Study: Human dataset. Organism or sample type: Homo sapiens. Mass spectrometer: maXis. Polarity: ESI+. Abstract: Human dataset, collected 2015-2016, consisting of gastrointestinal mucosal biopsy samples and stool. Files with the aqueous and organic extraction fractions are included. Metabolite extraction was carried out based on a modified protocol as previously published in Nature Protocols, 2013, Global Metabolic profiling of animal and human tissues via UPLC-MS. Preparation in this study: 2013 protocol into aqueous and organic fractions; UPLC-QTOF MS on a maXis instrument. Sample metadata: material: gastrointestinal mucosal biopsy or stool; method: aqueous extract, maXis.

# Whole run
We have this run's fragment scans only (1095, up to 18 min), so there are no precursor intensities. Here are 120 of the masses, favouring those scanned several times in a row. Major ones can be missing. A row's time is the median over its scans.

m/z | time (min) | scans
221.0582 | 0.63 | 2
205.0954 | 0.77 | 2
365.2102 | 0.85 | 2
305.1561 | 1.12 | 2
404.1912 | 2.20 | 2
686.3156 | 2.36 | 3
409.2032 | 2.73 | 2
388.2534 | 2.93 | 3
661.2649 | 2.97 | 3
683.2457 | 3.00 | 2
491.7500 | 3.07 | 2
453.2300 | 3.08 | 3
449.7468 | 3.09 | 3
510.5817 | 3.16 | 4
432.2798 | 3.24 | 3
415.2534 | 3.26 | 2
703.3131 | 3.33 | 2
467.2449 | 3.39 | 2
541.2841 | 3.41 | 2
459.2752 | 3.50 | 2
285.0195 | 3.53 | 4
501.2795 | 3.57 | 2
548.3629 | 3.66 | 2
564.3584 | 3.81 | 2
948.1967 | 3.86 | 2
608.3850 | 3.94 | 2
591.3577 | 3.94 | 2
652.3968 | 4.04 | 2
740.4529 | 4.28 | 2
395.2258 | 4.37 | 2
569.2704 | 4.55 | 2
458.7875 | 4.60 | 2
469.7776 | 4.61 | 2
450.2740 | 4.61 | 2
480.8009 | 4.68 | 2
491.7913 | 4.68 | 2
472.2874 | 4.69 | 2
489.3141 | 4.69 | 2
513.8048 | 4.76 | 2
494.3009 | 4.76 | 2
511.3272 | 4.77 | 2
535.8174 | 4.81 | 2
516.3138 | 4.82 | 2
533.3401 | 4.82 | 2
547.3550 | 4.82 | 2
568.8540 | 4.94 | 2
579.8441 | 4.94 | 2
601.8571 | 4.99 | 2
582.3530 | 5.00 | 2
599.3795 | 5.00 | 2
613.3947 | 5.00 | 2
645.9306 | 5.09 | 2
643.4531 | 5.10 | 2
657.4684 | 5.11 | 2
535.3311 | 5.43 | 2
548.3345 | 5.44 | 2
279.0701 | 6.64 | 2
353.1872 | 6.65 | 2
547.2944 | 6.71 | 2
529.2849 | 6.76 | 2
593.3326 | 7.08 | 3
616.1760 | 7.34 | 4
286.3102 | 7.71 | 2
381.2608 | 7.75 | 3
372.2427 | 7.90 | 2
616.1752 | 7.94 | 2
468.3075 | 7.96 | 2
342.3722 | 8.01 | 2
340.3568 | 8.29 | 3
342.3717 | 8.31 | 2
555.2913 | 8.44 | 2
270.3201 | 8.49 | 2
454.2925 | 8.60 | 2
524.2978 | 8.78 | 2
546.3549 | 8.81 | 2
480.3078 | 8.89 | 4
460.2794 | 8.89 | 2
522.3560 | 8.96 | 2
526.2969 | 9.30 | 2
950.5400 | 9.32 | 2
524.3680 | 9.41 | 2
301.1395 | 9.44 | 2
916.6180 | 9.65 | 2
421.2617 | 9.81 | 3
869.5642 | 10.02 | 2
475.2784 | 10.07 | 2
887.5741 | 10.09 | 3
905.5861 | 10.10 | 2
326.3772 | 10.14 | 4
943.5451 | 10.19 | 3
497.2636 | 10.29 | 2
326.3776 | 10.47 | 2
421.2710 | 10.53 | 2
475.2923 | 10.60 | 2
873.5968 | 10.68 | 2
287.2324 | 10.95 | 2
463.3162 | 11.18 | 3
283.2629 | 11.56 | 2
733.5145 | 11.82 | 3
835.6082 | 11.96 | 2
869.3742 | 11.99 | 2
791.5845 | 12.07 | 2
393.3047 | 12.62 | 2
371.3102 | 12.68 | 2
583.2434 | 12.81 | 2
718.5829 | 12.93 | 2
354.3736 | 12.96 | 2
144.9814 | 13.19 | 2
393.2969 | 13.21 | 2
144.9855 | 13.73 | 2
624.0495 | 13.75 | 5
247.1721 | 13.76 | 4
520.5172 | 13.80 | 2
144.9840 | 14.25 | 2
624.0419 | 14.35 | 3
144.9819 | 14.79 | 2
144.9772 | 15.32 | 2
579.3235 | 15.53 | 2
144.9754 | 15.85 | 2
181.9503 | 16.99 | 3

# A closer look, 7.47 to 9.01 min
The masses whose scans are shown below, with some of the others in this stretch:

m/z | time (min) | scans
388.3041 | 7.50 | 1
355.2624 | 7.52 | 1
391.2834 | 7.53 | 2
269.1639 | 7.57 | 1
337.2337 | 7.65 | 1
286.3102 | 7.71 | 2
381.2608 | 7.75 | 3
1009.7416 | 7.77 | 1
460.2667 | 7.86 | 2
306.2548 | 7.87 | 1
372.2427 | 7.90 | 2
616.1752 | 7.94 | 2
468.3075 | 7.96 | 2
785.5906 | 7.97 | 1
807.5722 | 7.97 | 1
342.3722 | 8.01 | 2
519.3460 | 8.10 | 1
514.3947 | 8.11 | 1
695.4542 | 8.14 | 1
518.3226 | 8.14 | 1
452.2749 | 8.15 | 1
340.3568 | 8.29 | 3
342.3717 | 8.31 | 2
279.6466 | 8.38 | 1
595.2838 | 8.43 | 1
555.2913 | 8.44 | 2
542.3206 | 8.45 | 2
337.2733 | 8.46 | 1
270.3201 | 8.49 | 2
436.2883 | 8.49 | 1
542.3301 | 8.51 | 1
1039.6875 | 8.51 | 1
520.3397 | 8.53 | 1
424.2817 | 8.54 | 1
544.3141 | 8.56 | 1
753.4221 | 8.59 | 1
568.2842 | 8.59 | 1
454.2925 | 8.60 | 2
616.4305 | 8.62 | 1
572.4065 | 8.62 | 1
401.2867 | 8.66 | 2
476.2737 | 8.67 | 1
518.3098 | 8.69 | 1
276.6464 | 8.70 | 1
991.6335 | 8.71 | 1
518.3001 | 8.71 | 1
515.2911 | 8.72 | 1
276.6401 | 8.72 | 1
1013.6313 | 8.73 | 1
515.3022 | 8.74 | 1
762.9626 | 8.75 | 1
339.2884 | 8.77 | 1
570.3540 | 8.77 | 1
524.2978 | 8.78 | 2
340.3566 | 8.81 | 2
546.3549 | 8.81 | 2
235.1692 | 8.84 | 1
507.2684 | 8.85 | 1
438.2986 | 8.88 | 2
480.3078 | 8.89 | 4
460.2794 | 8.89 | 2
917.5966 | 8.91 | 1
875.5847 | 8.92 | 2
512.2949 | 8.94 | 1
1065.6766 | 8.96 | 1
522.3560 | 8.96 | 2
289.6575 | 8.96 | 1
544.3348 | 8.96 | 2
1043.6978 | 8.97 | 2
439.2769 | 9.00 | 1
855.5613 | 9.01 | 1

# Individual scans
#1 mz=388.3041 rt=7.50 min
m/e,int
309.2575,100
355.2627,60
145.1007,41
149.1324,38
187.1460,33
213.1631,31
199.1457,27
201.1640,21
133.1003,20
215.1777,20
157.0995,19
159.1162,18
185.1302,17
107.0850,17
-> Small ions: 159.1162 C12H15+, 149.1324 C11H17+, 145.1007 C11H13+, 107.0850 C8H11+. No formula scored well. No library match.

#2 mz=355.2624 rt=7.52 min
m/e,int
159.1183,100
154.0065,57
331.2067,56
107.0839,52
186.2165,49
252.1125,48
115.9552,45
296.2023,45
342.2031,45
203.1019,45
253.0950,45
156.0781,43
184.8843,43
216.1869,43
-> Ion formula probably C24H35O2+. Possibly formed in the source. Some main peaks are unassigned, so the spectrum may be mixed.

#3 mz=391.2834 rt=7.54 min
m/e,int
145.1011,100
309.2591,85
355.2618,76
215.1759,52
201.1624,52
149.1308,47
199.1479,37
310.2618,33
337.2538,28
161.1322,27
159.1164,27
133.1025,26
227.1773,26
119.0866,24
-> Level 3: C24H38O4 | [M+H]+ | 12-Ketolithocholic acid or isomer | C1CC(C(C)CCC(=O)O)C2(C)C(=O)CC3C(CCC4CC(O)CCC43C)C12. Compound class: Lipids and lipid-like molecules > Steroids and steroid derivatives.
Fragment ions: 145.1011 = C11H13+; 149.1308 = C11H17+; 159.1164 = C12H15+; 161.1322 = C12H17+; 199.1479 = C15H19+ (C9H20O4 lost); 201.1624 = C15H21+ (C9H18O4 lost); 227.1773 = C17H23+ (C7H16O4 lost); 309.2591 = C23H33+; 337.2538 = C24H33O+ (3 H2O lost); 355.2618 = C24H35O2+ (2 H2O lost)

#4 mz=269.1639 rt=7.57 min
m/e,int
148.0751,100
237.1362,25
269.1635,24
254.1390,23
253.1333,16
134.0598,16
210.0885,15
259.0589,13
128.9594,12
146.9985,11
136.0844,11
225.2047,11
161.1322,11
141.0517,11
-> Ion C17H21N2O+, likely [M+H]+ of C17H20N2O; structure open. Likely class: Benzene and substituted derivatives.
Structure candidates for C17H20N2O [M+H]+, most likely first: Michler`s ketone, CN(C)c1ccc(C(=O)c2ccc(N(C)C)cc2)cc1, p=0.38; other, p=0.62
Fragment ions: 134.0598 = C8H8NO+ (C9H13N lost); 148.0751 = C9H10NO+ (C8H11N lost); 161.1322 = C12H17+ (C5H4N2O lost); 237.1362 = C16H17N2+ (CH4O lost); 253.1333 = C16H17N2O+ (CH4 lost); 269.1635 = C17H21N2O+ (precursor)

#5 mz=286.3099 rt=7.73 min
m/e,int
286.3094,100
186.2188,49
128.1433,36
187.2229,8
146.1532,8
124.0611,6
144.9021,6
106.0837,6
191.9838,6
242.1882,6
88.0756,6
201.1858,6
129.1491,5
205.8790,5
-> Ion formula probably C18H40NO+.

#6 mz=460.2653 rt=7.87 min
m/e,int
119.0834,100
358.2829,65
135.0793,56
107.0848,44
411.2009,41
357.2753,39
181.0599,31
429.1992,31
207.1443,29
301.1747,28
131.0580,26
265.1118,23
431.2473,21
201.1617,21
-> Composition C26H38NO6+; not identified further. This scan alone may not settle the call.

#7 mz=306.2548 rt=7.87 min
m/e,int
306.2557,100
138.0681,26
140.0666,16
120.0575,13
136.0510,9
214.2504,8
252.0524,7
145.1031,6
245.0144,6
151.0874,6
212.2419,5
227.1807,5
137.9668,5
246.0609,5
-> [M]+ of C17H37ClNO; a weak lead is (3-chloro-2-hydroxypropyl)-dodecyl-dimethylazanium, CCCCCCCCCCCC[N+](C)(C)CC(O)CCl or something close to it.

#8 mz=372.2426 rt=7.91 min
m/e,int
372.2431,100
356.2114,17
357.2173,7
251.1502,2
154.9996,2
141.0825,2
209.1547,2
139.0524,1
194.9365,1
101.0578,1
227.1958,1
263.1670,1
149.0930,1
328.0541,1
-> Composition C25H30N3+; not identified further.
Fragment ions: 356.2114 = C24H26N3+ (CH4 lost); 372.2431 = C25H30N3+ (precursor)

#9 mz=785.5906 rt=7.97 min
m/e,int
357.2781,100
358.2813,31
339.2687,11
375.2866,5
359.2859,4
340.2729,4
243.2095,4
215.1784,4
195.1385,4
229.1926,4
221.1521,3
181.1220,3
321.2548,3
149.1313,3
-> Composition C48H81O8+; not identified further. Likely class: Steroids and steroid derivatives.
Fragment ions: 243.2095 = C18H27+; 339.2687 = C24H35O+; 357.2781 = C24H37O2+; 375.2866 = C24H39O3+

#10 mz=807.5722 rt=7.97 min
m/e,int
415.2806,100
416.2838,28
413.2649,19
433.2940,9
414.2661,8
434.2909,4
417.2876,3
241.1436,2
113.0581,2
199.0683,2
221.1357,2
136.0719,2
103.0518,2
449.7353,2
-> Composition C48H80NaO8+; not identified further. Likely class: Steroids and steroid derivatives.

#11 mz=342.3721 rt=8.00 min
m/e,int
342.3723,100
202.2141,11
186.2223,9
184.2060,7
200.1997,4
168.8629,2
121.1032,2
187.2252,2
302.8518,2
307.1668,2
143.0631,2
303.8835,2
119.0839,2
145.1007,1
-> Ion formula probably C22H48NO+.

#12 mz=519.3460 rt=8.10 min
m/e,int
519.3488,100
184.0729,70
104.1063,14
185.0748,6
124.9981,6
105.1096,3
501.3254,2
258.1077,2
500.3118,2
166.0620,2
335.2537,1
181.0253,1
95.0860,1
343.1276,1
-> Small ions: 104.1063 C5H14NO+. Tentative formulas, best first: C26H51N2O6S+ 0.10. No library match.

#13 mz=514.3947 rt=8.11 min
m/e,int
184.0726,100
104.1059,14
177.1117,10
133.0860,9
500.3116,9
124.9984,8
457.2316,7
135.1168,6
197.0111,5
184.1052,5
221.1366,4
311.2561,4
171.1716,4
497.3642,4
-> Small ions: 135.1168 C10H15+, 104.1059 C5H14NO+. No formula scored well. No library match.

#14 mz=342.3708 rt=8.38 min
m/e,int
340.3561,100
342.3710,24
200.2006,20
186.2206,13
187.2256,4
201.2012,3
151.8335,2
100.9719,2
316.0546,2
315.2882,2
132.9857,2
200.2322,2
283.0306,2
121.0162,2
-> Ion formula probably C22H48NO+. This scan alone may not settle the call.

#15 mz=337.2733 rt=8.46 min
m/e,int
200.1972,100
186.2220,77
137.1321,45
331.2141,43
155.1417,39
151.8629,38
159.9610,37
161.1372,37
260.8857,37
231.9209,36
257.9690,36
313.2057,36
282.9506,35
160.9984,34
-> Ion formula probably C21H37O3+. Some main peaks are unassigned, so the spectrum may be mixed.

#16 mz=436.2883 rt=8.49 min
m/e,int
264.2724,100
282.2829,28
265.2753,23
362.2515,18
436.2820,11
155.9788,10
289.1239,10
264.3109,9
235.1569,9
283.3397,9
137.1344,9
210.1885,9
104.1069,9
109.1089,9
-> Small ions: 104.1069 C5H14NO+. No formula scored well. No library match.

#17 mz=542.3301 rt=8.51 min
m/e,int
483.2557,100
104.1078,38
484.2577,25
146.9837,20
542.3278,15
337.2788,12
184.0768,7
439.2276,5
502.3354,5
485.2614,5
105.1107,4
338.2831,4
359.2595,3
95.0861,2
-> Precursor loses C3H9N to 483.2557. Small ions: 104.1078 C5H14NO+. No formula scored well. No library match.

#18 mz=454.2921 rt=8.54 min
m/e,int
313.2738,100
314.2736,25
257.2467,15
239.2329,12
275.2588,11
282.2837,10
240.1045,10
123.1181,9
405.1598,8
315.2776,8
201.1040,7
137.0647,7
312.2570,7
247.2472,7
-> lysophosphatidylethanolamine; LPE 16:0; C21H44NO7P; [M+H]+.
Fragment ions: 257.2467 = C16H33O2+ (C5H12NO5P lost); 275.2588 = C16H35O3+ (C5H10NO4P lost); 313.2738 = C19H37O3+ (C2H8NO4P lost)

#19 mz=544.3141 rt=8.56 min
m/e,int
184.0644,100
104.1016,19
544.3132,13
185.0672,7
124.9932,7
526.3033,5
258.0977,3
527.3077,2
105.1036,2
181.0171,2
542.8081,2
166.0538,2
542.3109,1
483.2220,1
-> Tentative formulas, best first: C24H50NO10S+ 0.12. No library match.

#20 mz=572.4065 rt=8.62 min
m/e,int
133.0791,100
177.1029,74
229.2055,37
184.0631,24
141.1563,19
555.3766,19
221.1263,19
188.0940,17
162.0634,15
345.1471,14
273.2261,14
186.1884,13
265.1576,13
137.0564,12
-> Precursor loses NH3 to 555.3766. No formula scored well. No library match.

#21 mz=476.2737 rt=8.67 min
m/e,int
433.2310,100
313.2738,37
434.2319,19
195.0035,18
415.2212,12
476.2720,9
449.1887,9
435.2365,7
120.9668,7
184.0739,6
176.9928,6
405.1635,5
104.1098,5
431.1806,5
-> Appears at about the same time as scan 18, and the two masses fit one molecule, C21H44NO7P, as [M+H]+ there and [M+Na]+ here. Level 3: C21H44NO7P | [M+Na]+ | LPE 16:0 or isomer. (lysophosphatidylethanolamine).
Fragment ions: 120.9668 = C2H2O4P+; 313.2738 = C19H37O3+ (C2H7NNaO4P lost); 415.2212 = C19H37NaO6P+ (C2H7NO lost); 433.2310 = C19H39NaO7P+ (C2H5N lost); 476.2720 = C21H44NNaO7P+ (precursor)

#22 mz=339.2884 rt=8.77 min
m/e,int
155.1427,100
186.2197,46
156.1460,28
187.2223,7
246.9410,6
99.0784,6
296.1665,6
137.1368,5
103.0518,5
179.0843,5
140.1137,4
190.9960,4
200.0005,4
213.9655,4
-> Ion formula probably C21H39O3+. Possibly formed in the source.
Fragment ions: 155.1427 = C10H19O+ (C11H20O2 lost)

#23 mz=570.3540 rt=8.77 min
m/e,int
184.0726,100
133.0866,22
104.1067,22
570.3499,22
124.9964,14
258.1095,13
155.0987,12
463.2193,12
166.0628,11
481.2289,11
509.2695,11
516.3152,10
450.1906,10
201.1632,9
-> Lipid: LPC 22:5 (C30H52NO7P, [M+H]+).
Fragment ions: 104.1067 = C5H14NO+; 166.0628 = C5H13NO3P+; 184.0726 = C5H15NO4P+; 201.1632 = C15H21+; 570.3499 = C30H53NO7P+ (precursor)

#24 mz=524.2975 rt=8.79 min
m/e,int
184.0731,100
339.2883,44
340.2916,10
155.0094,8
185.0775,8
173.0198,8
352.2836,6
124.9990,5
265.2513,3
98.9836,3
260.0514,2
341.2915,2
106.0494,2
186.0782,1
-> [M+H]+ of LPS 18:1, C24H46NO9P.
Fragment ions: 124.9990 = C2H6O4P+; 155.0094 = C3H8O5P+; 173.0198 = C3H10O6P+; 184.0731 = C5H15NO4P+; 339.2883 = C21H39O3+ (C3H8NO6P lost); 352.2836 = C21H38NO3+ (C3H9O6P lost)

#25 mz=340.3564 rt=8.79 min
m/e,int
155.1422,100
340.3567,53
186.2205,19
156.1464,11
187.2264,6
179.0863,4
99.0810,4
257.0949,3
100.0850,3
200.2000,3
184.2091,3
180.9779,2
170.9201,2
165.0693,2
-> Composition C22H46NO+; not identified further.
Fragment ions: 155.1422 = C10H19O+ (C12H27N lost); 186.2205 = C12H28N+ (C10H18O lost); 340.3567 = C22H46NO+ (precursor)

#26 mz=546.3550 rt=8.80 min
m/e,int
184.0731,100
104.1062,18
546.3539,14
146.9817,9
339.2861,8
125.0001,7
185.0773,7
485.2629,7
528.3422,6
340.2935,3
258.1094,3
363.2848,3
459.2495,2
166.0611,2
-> A weak lead: LPC 20:3, C28H52NO7P, [M+H]+.
Fragment ions: 104.1062 = C5H14NO+; 125.0001 = C2H6O4P+; 184.0731 = C5H15NO4P+; 339.2861 = C21H39O3+; 528.3422 = C28H51NO6P+ (H2O lost); 546.3539 = C28H53NO7P+ (precursor)

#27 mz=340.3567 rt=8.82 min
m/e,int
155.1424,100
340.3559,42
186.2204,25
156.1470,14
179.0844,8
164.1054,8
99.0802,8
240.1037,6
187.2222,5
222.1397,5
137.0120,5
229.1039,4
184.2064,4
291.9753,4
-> Ion formula probably C22H46NO+.
Fragment ions: 99.0802 = C6H11O+; 155.1424 = C10H19O+ (C12H27N lost); 184.2064 = C12H26N+ (C10H20O lost); 186.2204 = C12H28N+ (C10H18O lost); 340.3559 = C22H46NO+ (precursor)

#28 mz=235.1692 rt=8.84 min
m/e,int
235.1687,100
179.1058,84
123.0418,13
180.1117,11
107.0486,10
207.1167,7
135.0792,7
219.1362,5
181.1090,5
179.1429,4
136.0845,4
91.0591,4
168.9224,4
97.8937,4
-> Ion C15H23O2+, likely [M+H]+ of C15H22O2; structure open.
Fragment ions: 107.0486 = C7H7O+ (C8H16O lost); 135.0792 = C9H11O+ (C6H12O lost); 179.1058 = C11H15O2+ (C4H8 lost); 179.1429 = C12H19O+ (C3H4O lost); 219.1362 = C14H19O2+ (CH4 lost); 235.1687 = C15H23O2+ (precursor)

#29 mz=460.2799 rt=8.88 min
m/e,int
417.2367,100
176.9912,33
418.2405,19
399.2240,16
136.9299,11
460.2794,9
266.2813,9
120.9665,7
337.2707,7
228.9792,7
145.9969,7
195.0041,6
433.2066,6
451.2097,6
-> Ion C21H44NNaO6P+, likely [M+Na]+ of C21H44NO6P; structure open. Likely class: Glycerophospholipids.
Fragment ions: 145.9969 = C2H6NNaO3P+; 176.9912 = C3H7NaO5P+; 266.2813 = C18H36N+ (C3H8NaO6P lost); 337.2707 = C19H38NaO3+ (C2H6NO3P lost); 399.2240 = C19H37NaO5P+ (C2H7NO lost); 417.2367 = C19H39NaO6P+ (C2H5N lost); 460.2794 = C21H44NNaO6P+ (precursor)

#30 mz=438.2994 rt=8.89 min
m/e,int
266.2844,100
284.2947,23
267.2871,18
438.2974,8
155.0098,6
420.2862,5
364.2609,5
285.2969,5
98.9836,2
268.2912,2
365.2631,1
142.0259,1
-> Appears at about the same time as scan 29, and together they fit one molecule, C21H44NO6P, as [M+Na]+ there and [M+H]+ here. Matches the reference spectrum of LPE O-16:1: C21H44NO6P, ion [M+H]+. The chain is known only by its carbons and double bonds. Class: ether lysophosphatidylethanolamine.
Fragment ions: 98.9836 = H4O4P+; 142.0259 = C2H9NO4P+; 155.0098 = C3H8O5P+; 266.2844 = C18H36N+ (C3H9O6P lost); 284.2947 = C18H38NO+ (C3H7O5P lost); 364.2609 = C18H39NO4P+ (C3H6O2 lost); 420.2862 = C21H43NO5P+ (H2O lost); 438.2974 = C21H45NO6P+ (precursor)

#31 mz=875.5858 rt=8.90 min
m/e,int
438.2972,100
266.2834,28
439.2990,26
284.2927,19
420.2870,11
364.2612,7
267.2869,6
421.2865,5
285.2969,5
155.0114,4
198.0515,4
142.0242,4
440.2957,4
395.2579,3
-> Elutes with scan 30, and the two masses fit one molecule, C21H44NO6P, as [M+H]+ there and [2M+H]+ here. That would make the ion C42H89N2O12P2+.
Fragment ions: 266.2834 = C18H36N+; 284.2927 = C18H38NO+

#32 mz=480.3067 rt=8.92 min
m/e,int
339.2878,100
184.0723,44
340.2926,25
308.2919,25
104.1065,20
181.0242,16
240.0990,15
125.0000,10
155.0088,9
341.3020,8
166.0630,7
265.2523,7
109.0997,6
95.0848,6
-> Composition C23H47NO7P+; not identified further. Likely class: Glycerophospholipids.
Fragment ions: 95.0848 = C7H11+; 104.1065 = C5H14NO+; 109.0997 = C8H13+; 125.0000 = C2H6O4P+; 155.0088 = C3H8O5P+; 166.0630 = C5H13NO3P+; 181.0242 = C5H10O5P+; 184.0723 = C5H15NO4P+; 240.0990 = C8H19NO5P+; 265.2523 = C18H33O+; 308.2919 = C20H38NO+ (C3H9O6P lost); 339.2878 = C21H39O3+ (C2H8NO4P lost); 341.3020 = C21H41O3+ (C2H6NO4P lost)

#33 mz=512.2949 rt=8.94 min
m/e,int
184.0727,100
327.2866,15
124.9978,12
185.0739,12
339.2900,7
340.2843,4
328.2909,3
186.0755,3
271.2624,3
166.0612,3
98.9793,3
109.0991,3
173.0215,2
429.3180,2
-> Ion formula probably C23H47NO9P+. Likely class: Glycerophospholipids.
Fragment ions: 184.0727 = C5H15NO4P+; 327.2866 = C20H39O3+ (C3H8NO6P lost); 339.2900 = C21H39O3+ (C2H8NO6P lost)

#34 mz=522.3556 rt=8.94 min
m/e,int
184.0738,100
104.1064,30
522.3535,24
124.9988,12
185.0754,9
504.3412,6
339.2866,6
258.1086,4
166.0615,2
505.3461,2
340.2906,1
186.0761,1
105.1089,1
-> [M+H]+ of LPC 18:1, C26H52NO7P (rule-based lipid annotation).
Fragment ions: 104.1064 = C5H14NO+; 124.9988 = C2H6O4P+; 258.1086 = C8H21NO6P+; 339.2866 = C21H39O3+ (C5H14NO4P lost); 504.3412 = C26H51NO6P+ (H2O lost); 522.3535 = C26H53NO7P+ (precursor)

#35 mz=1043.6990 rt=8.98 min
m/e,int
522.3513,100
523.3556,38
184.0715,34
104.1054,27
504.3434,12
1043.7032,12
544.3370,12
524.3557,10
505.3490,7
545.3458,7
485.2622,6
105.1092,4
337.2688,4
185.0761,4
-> Appears at about the same time as scan 34, and together they fit one molecule, C26H52NO7P, as [M+H]+ there and [2M+H]+ here. So this ion is probably C52H105N2O14P2+.

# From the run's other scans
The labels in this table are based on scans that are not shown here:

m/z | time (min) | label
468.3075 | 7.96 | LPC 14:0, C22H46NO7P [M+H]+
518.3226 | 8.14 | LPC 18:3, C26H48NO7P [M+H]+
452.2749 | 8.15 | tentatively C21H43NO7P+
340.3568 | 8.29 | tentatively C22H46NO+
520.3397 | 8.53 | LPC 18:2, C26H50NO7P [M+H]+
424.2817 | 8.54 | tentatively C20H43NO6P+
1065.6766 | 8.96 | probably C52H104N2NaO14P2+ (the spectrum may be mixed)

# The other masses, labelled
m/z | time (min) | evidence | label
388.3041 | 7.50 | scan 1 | unknown
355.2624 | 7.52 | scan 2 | tentatively C24H35O2+ (the spectrum may be mixed)
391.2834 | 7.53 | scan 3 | tentatively 12-Ketolithocholic acid or an isomer, C24H38O4 [M+H]+
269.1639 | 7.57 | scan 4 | probably C17H20N2O [M+H]+
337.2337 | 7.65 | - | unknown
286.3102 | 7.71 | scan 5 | tentatively C18H40NO+
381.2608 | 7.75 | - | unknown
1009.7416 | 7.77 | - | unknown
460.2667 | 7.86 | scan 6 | probably C26H38NO6+
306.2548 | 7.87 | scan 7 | tentatively (3-chloro-2-hydroxypropyl)-dodecyl-dimethylazanium or an isomer, C17H37ClNO [M]+, usually a lab contaminant
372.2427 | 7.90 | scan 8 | C25H30N3+
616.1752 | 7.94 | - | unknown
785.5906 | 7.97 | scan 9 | C48H81O8+
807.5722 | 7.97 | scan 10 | C48H80NaO8+
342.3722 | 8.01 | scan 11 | tentatively C22H48NO+
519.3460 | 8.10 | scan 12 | unknown
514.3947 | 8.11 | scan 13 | unknown
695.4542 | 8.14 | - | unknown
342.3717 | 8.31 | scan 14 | tentatively C22H48NO+
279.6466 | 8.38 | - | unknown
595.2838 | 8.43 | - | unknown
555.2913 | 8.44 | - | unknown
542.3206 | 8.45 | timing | probably [M+Na]+ of the molecule that gives 520.3397 (LPC 18:2)
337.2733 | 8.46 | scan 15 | tentatively C21H37O3+ (the spectrum may be mixed)
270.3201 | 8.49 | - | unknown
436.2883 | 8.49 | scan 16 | unknown
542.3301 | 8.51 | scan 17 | unknown
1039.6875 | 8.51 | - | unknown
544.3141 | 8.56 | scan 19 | unknown
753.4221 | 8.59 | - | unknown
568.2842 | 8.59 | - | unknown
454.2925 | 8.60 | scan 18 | LPE 16:0, C21H44NO7P [M+H]+
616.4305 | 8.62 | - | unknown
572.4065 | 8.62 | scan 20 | unknown
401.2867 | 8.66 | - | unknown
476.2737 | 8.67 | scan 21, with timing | probably [M+Na]+ of the molecule that gives 454.2925 (LPE 16:0)
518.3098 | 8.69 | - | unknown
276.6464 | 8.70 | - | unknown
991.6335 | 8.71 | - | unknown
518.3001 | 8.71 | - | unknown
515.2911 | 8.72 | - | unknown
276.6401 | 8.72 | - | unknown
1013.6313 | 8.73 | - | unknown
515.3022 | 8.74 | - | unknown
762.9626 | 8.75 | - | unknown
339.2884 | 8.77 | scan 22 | tentatively C21H39O3+
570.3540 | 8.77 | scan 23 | LPC 22:5, C30H52NO7P [M+H]+
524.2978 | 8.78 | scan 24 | LPS 18:1, C24H46NO9P [M+H]+
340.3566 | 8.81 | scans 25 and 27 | C22H46NO+
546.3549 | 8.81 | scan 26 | tentatively LPC 20:3, C28H52NO7P [M+H]+
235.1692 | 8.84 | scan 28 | probably C15H22O2 [M+H]+
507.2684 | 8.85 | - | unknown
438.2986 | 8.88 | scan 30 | putatively LPE O-16:1, C21H44NO6P [M+H]+
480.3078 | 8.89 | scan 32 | C23H47NO7P+
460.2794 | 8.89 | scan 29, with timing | probably [M+Na]+ of the molecule that gives 438.2986 (putatively LPE O-16:1)
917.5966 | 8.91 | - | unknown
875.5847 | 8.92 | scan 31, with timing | probably [2M+H]+ of the molecule that gives 438.2986 (putatively LPE O-16:1)
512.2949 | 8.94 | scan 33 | tentatively C23H47NO9P+
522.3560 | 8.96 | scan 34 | LPC 18:1, C26H52NO7P [M+H]+
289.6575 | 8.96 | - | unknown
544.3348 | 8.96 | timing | probably [M+Na]+ of the molecule that gives 522.3560 (LPC 18:1)
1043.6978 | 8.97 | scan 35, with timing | probably [2M+H]+ of the molecule that gives 522.3560 (LPC 18:1)
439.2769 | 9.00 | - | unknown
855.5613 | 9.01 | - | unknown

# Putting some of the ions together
- At 8.53 min, 2 masses probably come from one molecule, LPC 18:2 (C26H50NO7P): 520.3397 [M+H]+ and 542.3206 [M+Na]+.
- At 8.60 min, 2 masses probably come from one molecule, LPE 16:0 (C21H44NO7P): 454.2925 [M+H]+ and 476.2737 [M+Na]+.
- At 8.88 min, 3 masses probably come from one molecule, putatively LPE O-16:1 (C21H44NO6P): 438.2986 [M+H]+, 460.2794 [M+Na]+ and 875.5847 [2M+H]+.
- At 8.96 min, 3 masses probably come from one molecule, LPC 18:1 (C26H52NO7P): 522.3560 [M+H]+, 544.3348 [M+Na]+ and 1043.6978 [2M+H]+.